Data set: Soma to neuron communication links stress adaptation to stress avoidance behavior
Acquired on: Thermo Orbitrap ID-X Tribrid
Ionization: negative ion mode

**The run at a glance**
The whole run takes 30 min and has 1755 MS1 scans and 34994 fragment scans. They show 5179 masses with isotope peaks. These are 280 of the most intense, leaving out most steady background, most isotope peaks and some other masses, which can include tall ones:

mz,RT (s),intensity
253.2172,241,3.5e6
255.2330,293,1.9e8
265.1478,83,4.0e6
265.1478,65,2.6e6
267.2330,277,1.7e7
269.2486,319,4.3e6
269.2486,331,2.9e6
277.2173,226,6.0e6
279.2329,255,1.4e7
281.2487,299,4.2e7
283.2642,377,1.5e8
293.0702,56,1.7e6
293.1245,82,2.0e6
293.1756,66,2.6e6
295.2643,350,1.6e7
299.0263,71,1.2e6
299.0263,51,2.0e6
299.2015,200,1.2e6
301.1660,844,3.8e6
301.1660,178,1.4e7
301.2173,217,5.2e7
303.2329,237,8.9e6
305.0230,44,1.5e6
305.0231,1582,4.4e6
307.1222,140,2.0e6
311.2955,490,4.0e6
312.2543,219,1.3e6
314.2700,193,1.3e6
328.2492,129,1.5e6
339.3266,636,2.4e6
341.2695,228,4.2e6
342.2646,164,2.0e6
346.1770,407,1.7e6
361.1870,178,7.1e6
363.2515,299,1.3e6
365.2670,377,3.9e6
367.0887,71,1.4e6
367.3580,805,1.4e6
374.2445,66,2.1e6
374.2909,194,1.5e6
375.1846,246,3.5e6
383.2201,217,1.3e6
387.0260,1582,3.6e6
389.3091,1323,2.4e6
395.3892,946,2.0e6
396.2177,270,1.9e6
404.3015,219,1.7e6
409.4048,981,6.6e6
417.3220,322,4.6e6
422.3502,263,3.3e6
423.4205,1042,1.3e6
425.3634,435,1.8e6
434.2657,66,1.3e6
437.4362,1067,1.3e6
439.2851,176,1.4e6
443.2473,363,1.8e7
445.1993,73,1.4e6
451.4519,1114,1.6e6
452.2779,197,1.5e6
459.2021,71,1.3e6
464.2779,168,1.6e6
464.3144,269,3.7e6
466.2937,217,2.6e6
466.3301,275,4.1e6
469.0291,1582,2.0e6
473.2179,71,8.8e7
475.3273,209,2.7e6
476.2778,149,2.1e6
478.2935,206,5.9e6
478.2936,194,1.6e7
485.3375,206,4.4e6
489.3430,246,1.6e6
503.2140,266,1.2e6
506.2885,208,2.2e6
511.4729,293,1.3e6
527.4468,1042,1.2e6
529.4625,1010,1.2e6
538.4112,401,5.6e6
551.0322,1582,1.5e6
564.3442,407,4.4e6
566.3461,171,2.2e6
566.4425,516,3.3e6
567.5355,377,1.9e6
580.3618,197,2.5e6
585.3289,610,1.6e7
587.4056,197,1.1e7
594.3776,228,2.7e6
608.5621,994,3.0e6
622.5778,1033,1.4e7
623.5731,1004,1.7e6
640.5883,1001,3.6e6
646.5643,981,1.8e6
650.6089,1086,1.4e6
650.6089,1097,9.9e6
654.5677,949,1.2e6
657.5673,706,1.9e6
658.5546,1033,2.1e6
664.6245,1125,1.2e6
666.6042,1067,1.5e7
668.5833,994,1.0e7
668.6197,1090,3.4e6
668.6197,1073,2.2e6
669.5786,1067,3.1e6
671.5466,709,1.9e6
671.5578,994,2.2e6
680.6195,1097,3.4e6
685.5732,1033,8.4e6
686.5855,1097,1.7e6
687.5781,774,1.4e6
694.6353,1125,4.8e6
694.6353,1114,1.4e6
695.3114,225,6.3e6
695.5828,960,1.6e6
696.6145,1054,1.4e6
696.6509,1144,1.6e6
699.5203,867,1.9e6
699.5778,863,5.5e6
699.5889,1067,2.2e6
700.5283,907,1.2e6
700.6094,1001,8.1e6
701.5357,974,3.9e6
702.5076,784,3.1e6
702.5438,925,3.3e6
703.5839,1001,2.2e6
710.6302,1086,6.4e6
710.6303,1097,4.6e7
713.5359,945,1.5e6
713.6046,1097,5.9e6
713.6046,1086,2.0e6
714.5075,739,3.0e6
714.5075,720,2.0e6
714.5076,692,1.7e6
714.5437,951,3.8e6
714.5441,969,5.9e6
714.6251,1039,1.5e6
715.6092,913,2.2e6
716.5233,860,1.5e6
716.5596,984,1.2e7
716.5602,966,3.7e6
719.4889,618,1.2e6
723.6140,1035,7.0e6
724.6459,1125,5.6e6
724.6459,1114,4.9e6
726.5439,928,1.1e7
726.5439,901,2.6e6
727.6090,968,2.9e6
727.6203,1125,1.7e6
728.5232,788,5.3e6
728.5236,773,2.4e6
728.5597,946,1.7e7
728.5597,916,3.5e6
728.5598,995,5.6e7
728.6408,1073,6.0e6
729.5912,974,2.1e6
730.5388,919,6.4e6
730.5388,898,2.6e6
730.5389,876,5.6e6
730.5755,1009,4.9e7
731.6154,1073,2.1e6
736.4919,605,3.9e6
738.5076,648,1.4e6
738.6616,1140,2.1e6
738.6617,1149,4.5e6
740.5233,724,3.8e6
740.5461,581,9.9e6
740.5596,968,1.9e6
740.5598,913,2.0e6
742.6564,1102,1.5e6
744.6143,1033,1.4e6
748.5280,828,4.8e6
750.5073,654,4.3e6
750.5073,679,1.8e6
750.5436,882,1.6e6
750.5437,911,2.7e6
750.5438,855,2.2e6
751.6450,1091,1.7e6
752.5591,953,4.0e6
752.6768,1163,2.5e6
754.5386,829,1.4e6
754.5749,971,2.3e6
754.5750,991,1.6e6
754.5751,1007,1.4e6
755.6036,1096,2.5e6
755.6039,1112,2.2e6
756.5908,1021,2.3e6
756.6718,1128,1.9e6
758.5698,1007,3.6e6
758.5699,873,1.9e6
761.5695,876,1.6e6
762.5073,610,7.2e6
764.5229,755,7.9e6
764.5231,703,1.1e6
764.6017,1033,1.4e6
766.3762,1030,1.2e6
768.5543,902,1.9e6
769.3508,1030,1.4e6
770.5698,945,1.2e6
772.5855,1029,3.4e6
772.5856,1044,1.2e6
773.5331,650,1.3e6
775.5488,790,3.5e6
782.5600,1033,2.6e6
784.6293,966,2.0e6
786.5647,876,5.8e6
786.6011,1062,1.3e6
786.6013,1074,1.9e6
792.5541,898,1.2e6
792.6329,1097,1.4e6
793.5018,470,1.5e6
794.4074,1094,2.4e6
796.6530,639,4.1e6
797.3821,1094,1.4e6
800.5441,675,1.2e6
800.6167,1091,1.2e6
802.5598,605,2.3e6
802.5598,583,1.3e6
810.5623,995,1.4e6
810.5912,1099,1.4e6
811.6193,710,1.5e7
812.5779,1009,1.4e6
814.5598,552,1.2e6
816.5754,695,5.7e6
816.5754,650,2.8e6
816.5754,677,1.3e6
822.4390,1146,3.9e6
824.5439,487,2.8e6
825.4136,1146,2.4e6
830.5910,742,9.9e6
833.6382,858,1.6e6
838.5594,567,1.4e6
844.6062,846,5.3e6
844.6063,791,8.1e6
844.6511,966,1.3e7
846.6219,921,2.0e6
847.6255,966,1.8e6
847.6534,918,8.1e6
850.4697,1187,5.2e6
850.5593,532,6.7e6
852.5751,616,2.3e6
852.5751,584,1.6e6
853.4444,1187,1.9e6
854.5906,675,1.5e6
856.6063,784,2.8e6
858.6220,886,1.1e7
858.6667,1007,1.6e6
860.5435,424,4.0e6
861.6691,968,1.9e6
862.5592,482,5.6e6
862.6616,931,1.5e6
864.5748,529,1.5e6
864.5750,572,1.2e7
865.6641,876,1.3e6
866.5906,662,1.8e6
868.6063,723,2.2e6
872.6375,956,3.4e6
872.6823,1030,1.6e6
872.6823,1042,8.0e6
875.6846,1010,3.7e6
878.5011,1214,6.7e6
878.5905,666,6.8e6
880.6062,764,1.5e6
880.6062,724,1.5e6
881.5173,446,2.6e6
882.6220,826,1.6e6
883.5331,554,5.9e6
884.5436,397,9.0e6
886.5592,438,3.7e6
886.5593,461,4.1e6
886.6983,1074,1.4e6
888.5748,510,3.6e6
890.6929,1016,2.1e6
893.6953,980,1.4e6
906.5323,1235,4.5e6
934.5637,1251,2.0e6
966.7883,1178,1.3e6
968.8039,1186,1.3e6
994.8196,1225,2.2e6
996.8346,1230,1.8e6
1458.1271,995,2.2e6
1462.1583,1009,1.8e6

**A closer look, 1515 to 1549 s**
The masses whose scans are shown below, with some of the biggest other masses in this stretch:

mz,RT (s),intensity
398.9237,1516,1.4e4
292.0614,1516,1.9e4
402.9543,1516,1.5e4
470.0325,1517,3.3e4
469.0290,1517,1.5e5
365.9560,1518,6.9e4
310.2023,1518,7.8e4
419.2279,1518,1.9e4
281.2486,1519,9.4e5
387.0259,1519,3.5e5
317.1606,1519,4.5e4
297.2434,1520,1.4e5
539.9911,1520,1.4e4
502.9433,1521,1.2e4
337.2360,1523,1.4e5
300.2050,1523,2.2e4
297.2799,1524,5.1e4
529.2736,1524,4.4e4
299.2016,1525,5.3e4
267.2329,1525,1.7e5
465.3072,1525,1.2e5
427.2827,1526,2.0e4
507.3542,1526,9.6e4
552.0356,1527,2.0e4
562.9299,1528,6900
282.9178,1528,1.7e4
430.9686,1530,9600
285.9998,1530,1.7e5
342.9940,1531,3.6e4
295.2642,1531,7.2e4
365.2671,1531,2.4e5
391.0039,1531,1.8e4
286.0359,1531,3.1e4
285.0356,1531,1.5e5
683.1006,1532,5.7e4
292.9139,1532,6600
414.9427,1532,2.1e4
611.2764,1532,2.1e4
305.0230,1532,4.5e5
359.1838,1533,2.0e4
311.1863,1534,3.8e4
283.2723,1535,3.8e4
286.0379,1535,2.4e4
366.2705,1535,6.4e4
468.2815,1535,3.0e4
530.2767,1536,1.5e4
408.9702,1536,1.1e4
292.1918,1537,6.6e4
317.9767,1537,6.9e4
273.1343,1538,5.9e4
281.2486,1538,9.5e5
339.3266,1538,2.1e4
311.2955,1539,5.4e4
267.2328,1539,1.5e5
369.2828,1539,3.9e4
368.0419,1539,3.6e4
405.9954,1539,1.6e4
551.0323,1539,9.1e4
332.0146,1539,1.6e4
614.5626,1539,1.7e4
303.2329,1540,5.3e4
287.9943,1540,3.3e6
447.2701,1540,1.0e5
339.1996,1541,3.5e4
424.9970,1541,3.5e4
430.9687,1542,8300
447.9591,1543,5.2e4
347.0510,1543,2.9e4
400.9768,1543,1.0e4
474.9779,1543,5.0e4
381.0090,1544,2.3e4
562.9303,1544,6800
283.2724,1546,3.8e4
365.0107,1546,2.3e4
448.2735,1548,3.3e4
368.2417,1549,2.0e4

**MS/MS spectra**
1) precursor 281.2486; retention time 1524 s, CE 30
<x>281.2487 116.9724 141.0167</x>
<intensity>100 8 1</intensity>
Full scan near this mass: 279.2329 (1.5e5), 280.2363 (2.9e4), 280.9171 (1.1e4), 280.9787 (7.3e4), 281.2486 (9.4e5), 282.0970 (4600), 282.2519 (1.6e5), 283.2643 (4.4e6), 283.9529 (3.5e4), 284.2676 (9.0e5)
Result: Tentative composition C18H33O2-. A better scan would help confirm this.

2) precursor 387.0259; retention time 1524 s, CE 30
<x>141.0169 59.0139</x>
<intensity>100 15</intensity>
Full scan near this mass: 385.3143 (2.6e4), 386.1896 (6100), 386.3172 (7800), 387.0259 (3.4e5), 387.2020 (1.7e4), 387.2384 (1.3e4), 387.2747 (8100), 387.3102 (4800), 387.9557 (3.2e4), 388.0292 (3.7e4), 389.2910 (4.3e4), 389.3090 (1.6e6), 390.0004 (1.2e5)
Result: Likely salt cluster ion: C10H15O10Na4-. (p = 0.86)

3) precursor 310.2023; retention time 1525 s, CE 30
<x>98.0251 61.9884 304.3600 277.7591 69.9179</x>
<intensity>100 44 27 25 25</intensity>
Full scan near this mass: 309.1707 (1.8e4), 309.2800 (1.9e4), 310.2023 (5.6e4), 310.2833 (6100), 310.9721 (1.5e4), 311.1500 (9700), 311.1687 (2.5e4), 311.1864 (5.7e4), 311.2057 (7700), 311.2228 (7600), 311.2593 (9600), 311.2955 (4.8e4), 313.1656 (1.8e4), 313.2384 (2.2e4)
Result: Tentative composition C17H28NO4-. (p = 0.52).
Fragment ions: m/z 98.0251 C4H4NO2-

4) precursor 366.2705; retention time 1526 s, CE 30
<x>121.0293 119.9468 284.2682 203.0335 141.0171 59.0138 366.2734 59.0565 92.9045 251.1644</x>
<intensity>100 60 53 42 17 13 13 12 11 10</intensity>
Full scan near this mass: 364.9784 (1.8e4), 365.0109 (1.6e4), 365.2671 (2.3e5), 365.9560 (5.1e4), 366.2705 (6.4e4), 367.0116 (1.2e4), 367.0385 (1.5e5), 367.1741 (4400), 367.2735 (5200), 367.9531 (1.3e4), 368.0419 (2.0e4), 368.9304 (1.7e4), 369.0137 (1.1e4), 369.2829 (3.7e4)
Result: No confident formula. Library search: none. The spectrum may be mixed.

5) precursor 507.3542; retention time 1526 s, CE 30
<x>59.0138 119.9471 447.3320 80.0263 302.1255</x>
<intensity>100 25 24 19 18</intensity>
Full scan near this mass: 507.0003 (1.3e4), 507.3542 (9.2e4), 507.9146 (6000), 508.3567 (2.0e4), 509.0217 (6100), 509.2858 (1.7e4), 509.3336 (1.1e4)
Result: Candidate ion formulas, none certain: C26H51O9-, score 0.25. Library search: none.

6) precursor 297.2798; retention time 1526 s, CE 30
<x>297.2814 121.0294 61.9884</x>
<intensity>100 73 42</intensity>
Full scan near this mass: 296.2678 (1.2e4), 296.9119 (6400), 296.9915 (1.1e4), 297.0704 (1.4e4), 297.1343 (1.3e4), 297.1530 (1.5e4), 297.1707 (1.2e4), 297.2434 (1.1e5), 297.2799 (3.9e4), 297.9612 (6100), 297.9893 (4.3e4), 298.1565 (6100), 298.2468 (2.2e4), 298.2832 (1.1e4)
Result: Tentative composition C19H37O2-. A better scan would help confirm this. The spectrum may be mixed.

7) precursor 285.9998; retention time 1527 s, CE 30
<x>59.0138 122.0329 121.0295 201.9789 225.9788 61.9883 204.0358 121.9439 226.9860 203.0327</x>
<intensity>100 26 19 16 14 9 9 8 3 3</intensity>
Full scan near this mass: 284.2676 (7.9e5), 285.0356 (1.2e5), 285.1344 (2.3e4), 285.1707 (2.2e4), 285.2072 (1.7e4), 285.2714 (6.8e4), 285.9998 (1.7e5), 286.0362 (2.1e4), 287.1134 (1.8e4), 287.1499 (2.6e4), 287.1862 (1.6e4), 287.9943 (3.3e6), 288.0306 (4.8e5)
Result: Neutral losses: C2H4O2 to 225.9788. Candidate ion formulas, none certain: C7H10Cl2N3O5-, score 0.28; C6H10ClN3O6P-, score 0.24; C5H10N3O7P2-, score 0.20. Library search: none.

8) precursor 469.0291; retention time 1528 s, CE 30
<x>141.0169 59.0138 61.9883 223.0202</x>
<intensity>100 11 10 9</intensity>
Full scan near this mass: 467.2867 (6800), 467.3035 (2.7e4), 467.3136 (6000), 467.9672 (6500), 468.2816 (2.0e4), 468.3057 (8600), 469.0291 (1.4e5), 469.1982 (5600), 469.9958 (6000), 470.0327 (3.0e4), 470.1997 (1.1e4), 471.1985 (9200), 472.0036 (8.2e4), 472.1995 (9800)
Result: Likely salt cluster ion: C12H18O12Na5-. (p = 0.92)

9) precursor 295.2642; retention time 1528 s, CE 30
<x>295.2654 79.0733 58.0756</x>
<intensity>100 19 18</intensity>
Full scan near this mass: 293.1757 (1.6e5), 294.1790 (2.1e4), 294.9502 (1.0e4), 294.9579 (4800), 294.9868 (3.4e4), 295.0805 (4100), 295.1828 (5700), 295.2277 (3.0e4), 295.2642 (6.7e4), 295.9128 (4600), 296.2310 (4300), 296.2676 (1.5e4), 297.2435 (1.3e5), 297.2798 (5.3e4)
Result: Tentative composition C19H35O2-. A better scan would help confirm this. The spectrum may be mixed.

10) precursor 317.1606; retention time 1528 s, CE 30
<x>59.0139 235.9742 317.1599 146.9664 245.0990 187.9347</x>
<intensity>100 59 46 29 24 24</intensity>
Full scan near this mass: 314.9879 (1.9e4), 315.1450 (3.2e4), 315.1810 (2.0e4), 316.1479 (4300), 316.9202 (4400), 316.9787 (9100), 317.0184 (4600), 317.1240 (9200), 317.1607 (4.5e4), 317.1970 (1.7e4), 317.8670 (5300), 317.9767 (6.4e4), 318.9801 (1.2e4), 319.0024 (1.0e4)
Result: Tentative composition C15H25O7-. A better scan would help confirm this. The spectrum may be mixed.

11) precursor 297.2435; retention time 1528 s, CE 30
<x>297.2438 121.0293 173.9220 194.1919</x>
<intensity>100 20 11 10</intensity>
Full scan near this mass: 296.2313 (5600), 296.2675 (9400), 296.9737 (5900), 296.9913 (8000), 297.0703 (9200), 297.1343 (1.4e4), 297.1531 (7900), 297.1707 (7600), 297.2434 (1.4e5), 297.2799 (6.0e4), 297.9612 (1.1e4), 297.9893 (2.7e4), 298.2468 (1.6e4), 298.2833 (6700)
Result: Tentative composition C18H33O3-. A better scan would help confirm this. The spectrum may be mixed.

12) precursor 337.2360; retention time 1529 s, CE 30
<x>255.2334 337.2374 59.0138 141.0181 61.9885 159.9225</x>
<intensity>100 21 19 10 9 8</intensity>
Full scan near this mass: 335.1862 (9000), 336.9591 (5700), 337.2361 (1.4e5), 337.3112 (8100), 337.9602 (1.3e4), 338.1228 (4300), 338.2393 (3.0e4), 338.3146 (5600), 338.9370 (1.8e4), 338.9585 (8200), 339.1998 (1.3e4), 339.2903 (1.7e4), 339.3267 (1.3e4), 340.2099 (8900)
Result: Tentative composition C18H34NaO4-. This ion alone may not settle the call. (p = 0.73).
Fragment ions: m/z 59.0138 C2H3O2-; m/z 255.2334 C16H31O2- (C2H3NaO2 lost); m/z 337.2374 precursor

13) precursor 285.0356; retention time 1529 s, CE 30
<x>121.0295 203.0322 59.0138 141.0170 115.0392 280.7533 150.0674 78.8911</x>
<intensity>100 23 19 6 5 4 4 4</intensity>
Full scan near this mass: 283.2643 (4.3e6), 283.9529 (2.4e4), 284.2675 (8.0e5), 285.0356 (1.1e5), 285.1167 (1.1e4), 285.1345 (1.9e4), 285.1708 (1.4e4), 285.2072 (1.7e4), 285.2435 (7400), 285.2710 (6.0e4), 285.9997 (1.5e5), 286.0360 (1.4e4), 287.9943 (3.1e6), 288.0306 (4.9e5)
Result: Candidate ion formulas, none certain: C10H9N2O8-, score 0.31. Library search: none. The spectrum may be mixed.

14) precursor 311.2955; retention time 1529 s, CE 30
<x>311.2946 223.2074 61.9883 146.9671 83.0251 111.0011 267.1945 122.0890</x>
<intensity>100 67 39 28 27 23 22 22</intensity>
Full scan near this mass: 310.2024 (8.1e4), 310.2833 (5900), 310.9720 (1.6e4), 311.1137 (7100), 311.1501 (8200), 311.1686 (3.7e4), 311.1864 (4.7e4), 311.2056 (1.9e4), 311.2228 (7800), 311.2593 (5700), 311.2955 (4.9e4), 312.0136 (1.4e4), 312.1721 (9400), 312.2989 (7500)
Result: Tentative composition C20H39O2-. The spectrum may be mixed.

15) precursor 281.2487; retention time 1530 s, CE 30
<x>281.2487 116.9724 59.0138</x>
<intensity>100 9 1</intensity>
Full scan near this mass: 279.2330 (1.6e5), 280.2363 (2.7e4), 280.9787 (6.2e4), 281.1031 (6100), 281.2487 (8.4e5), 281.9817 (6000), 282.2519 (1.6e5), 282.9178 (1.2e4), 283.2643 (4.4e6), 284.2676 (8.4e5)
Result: Tentative composition C18H33O2-.

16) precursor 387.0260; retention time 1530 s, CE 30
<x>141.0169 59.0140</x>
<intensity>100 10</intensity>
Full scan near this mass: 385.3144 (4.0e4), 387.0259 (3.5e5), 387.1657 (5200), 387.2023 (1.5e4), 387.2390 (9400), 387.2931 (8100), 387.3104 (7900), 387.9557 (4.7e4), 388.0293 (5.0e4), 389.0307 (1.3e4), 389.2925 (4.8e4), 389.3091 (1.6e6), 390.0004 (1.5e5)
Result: Likely salt cluster ion: C10H15O10Na4-. A better scan would help confirm this. (p = 0.87)

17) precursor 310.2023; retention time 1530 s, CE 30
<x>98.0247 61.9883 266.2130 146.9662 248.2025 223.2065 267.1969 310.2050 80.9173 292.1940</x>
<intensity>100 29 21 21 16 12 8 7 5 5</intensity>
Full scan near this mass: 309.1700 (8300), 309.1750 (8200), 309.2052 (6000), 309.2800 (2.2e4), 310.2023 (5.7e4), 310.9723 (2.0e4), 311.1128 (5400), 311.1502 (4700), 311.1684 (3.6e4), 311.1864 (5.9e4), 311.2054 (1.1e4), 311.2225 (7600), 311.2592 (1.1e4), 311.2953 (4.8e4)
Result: Tentative composition C17H28NO4-. (p = 0.86).
Fragment ions: m/z 98.0247 C4H4NO2-; m/z 223.2065 C15H27O- (C2HNO3 lost); m/z 248.2025 C16H26NO- (CH2O3 lost); m/z 266.2130 C16H28NO2- (CO2 lost); m/z 267.1969 C16H27O3- (HNCO lost); m/z 310.2050 precursor

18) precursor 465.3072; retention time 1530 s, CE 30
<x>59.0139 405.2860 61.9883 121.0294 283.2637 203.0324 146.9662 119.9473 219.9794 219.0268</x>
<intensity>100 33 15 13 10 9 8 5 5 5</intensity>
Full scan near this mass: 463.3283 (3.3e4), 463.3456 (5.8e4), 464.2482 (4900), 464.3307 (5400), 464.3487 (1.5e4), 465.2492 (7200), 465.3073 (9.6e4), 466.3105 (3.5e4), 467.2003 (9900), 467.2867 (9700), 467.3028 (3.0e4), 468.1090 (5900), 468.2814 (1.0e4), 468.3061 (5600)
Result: Neutral losses: C2H4O2 to 405.2860. No confident formula. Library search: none.

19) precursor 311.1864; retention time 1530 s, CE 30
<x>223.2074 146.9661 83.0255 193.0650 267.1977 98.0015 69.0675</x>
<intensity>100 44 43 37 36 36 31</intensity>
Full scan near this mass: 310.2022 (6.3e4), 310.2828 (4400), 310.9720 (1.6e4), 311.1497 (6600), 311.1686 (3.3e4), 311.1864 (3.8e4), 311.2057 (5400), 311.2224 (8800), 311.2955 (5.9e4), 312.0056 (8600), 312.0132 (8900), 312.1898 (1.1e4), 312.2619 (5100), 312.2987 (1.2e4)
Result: The ion is C17H27O5-. A better scan would help confirm this. The spectrum may be mixed.

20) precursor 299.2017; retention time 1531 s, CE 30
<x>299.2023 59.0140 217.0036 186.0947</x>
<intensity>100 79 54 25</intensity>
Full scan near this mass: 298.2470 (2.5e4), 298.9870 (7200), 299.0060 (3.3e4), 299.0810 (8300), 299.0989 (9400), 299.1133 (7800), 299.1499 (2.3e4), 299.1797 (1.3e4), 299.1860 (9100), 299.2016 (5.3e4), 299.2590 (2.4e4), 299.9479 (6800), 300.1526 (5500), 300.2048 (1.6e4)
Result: Tentative composition C20H27O2-. A better scan would help confirm this. (p = 0.88) The spectrum may be mixed.
Fragment ions: m/z 59.0140 C2H3O2-; m/z 299.2023 precursor

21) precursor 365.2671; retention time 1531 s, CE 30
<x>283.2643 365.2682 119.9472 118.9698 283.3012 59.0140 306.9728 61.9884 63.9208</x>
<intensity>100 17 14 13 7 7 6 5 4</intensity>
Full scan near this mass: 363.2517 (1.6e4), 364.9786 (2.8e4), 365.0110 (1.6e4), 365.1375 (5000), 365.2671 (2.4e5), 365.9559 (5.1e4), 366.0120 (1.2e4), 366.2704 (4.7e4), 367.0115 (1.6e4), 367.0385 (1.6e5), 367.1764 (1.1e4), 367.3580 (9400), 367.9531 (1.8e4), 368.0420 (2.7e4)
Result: Tentative composition C20H38NaO4-. This ion alone may not settle the call. (p = 0.79).
Fragment ions: m/z 59.0140 C2H3O2-; m/z 283.2643 C18H35O2- (C2H3NaO2 lost); m/z 365.2682 precursor

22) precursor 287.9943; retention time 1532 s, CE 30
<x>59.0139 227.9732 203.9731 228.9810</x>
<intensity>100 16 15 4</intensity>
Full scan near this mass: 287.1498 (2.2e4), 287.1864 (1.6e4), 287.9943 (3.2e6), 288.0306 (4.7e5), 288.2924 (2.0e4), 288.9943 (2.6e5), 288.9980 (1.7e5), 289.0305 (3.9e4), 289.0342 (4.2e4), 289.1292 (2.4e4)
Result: Neutral losses: C2H4O2 to 227.9732. Candidate ion formulas, none certain: C8H8N3O5P2-, score 0.73; C6H11NO8PS-, score 0.17. Top candidate: [M-H]- of C8H9N3O5P2. Assuming C8H8N3O5P2-: assigned ions: 227.9732 C6H4N3O3P2-, 203.9731 C4H4N3O3P2-, 59.0139 C2H3O2-. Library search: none.

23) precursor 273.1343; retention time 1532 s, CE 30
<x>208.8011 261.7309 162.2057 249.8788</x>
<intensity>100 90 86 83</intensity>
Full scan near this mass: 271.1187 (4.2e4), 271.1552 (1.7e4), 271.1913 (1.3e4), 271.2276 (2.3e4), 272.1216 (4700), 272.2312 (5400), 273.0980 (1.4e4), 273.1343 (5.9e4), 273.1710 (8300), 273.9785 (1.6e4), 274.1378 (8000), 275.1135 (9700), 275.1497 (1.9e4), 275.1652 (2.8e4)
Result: Tentative composition C13H21O6-. A better scan would help confirm this. Much of the strong signal is not assigned to this ion.

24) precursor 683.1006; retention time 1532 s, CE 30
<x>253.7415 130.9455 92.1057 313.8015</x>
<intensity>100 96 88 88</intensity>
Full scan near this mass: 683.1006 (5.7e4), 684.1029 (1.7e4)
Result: Likely inorganic or metal-containing ion. (p = 0.65)

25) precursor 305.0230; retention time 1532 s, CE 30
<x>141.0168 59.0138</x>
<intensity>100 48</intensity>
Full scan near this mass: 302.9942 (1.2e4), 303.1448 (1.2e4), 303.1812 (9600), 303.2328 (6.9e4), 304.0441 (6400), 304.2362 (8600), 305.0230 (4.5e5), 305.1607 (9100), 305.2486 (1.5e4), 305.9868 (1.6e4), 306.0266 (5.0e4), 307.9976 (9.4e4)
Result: Likely salt cluster ion: C8H12O8Na3-. A better scan would help confirm this. (p = 0.95)

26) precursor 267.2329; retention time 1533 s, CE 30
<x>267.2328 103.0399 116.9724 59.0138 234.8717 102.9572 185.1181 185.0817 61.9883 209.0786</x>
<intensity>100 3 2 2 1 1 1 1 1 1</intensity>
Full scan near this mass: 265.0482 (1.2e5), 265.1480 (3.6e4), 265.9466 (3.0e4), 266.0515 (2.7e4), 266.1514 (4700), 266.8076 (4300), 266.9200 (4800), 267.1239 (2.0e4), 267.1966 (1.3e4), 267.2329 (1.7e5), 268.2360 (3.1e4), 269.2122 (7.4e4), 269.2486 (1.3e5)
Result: Tentative composition C17H31O2-.

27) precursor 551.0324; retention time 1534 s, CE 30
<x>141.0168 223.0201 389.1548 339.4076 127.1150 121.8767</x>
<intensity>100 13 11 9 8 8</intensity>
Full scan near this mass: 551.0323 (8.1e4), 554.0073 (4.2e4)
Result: Likely salt cluster ion: C14H21O14Na6-. A better scan would help confirm this. (p = 0.92)

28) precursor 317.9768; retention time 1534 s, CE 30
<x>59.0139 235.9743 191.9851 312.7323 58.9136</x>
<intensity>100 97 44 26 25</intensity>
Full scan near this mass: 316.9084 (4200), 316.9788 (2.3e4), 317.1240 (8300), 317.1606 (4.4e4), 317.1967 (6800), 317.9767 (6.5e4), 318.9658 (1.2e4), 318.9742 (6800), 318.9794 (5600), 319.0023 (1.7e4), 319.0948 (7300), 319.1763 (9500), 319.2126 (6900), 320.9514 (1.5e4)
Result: Likely salt cluster ion: C6H11NO8PNaK-. A better scan would help confirm this. (p = 0.93)

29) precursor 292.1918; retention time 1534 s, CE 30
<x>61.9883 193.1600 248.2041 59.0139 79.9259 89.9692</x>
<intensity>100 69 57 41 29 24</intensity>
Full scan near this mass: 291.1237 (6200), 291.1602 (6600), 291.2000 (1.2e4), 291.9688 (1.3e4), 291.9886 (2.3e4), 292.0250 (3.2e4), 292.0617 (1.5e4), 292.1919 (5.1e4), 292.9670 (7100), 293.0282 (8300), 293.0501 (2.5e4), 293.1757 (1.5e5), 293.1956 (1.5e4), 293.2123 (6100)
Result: Tentative composition C17H26NO3-. This ion alone may not settle the call. (p = 0.81) The spectrum may be mixed.
Fragment ions: m/z 59.0139 C2H3O2-; m/z 193.1600 C13H21O- (C4H5NO2 lost)

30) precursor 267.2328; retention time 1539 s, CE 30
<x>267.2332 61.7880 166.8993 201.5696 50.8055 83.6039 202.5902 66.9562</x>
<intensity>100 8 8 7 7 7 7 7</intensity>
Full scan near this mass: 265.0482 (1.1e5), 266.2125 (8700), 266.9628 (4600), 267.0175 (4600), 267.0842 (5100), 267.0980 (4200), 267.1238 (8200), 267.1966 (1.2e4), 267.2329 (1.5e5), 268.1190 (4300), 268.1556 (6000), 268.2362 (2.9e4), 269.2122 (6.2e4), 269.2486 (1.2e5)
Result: Tentative composition C17H31O2-. A better scan would help confirm this.

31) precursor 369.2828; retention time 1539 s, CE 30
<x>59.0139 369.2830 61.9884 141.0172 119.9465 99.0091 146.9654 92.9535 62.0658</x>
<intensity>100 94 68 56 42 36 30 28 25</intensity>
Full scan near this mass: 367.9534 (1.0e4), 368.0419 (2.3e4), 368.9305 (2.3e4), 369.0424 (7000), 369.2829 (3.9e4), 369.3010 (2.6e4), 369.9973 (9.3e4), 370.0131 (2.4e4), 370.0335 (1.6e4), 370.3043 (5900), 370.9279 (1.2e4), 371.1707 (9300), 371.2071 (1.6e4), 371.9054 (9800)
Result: No confident formula. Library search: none. The spectrum may be mixed.

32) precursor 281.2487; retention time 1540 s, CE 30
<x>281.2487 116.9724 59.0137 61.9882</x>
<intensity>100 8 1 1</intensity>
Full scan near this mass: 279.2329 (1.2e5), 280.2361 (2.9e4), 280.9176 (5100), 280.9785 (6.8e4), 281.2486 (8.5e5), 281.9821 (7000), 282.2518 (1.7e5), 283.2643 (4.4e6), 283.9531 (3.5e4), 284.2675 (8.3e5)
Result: Tentative composition C18H33O2-. A better scan would help confirm this.

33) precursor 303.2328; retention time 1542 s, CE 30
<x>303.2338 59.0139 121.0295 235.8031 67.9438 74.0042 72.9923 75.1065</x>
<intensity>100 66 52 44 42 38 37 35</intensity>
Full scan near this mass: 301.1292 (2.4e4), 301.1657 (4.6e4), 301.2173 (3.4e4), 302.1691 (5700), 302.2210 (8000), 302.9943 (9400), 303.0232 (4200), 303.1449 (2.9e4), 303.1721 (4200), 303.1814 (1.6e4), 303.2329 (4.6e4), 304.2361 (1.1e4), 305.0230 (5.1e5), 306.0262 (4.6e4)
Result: Tentative composition C20H31O2-. The spectrum may be mixed.

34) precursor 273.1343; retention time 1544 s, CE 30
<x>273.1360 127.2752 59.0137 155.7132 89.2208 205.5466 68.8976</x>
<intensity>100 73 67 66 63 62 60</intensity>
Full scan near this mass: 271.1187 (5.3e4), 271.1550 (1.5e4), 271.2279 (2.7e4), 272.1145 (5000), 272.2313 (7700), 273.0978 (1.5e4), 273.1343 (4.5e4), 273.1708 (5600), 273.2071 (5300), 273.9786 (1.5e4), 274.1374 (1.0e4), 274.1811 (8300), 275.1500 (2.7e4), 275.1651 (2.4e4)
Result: Tentative composition C13H21O6-. A better scan would help confirm this. Much of the strong signal is not assigned to this ion.

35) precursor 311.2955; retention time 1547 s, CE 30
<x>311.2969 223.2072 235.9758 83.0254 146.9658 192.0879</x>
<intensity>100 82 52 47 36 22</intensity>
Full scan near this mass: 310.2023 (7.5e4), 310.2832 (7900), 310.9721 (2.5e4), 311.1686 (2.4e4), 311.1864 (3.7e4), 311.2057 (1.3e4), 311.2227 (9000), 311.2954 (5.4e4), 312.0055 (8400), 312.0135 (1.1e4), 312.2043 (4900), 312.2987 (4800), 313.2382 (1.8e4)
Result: C20H39O2-; most likely C20H40O2 as [M-H]-. No structure assigned. The spectrum may be mixed.

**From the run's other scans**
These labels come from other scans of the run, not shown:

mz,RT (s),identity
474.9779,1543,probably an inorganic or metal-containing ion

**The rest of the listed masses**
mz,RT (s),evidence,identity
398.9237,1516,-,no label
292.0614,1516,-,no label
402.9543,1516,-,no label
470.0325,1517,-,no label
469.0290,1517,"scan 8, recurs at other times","probably a salt cluster ion (perhaps background, or a peak's tail)"
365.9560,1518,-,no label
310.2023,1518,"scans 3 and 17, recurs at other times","tentatively C17H28NO4- (perhaps background, or a peak's tail)"
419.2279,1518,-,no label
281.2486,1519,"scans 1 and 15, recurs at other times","tentatively C18H33O2- (perhaps background, or a peak's tail)"
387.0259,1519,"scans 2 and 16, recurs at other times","probably a salt cluster ion (perhaps background, or a peak's tail)"
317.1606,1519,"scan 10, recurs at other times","tentatively C15H25O7- (the spectrum may be mixed) (perhaps background, or a peak's tail)"
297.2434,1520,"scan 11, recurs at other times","tentatively C18H33O3- (the spectrum may be mixed) (perhaps background, or a peak's tail)"
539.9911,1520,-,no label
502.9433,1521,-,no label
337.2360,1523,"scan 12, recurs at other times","tentatively C18H34NaO4- (perhaps background, or a peak's tail)"
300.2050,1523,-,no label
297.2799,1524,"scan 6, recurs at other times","tentatively C19H37O2- (the spectrum may be mixed) (perhaps background, or a peak's tail)"
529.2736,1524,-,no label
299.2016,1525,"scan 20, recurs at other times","tentatively C20H27O2- (the spectrum may be mixed) (perhaps background, or a peak's tail)"
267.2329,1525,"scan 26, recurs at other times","tentatively C17H31O2- (perhaps background, or a peak's tail)"
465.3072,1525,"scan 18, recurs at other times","no label (perhaps background, or a peak's tail)"
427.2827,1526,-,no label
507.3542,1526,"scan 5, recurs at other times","no label (perhaps background, or a peak's tail)"
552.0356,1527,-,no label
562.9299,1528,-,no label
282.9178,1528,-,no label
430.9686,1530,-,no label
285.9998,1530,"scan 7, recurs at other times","no label (perhaps background, or a peak's tail)"
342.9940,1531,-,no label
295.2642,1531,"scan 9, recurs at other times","tentatively C19H35O2- (the spectrum may be mixed) (perhaps background, or a peak's tail)"
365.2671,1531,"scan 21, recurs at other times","tentatively C20H38NaO4- (perhaps background, or a peak's tail)"
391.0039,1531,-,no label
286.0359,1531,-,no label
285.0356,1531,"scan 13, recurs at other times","no label (perhaps background, or a peak's tail)"
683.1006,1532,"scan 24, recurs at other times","probably an inorganic or metal-containing ion (perhaps background, or a peak's tail)"
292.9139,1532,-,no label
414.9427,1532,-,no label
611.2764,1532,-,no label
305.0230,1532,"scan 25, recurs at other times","probably a salt cluster ion (perhaps background, or a peak's tail)"
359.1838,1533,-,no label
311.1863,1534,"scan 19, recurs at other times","probably C17H27O5- (the spectrum may be mixed) (perhaps background, or a peak's tail)"
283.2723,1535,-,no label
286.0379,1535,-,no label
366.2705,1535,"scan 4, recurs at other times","no label (perhaps background, or a peak's tail)"
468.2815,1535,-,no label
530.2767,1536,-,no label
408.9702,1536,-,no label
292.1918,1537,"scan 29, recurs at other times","tentatively C17H26NO3- (the spectrum may be mixed) (perhaps background, or a peak's tail)"
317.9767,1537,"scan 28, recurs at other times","probably a salt cluster ion (perhaps background, or a peak's tail)"
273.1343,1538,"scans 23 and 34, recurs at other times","tentatively C13H21O6- (the spectrum may be mixed) (perhaps background, or a peak's tail)"
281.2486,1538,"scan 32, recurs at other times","tentatively C18H33O2- (perhaps background, or a peak's tail)"
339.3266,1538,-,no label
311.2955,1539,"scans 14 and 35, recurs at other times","probably C20H40O2 [M-H]- (the spectrum may be mixed) (perhaps background, or a peak's tail)"
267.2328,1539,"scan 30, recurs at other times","tentatively C17H31O2- (perhaps background, or a peak's tail)"
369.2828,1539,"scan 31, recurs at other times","no label (perhaps background, or a peak's tail)"
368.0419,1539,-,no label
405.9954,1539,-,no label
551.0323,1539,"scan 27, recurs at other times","probably a salt cluster ion (perhaps background, or a peak's tail)"
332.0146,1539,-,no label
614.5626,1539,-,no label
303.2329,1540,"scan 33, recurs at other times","tentatively C20H31O2- (the spectrum may be mixed) (perhaps background, or a peak's tail)"
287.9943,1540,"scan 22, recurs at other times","no label (perhaps background, or a peak's tail)"
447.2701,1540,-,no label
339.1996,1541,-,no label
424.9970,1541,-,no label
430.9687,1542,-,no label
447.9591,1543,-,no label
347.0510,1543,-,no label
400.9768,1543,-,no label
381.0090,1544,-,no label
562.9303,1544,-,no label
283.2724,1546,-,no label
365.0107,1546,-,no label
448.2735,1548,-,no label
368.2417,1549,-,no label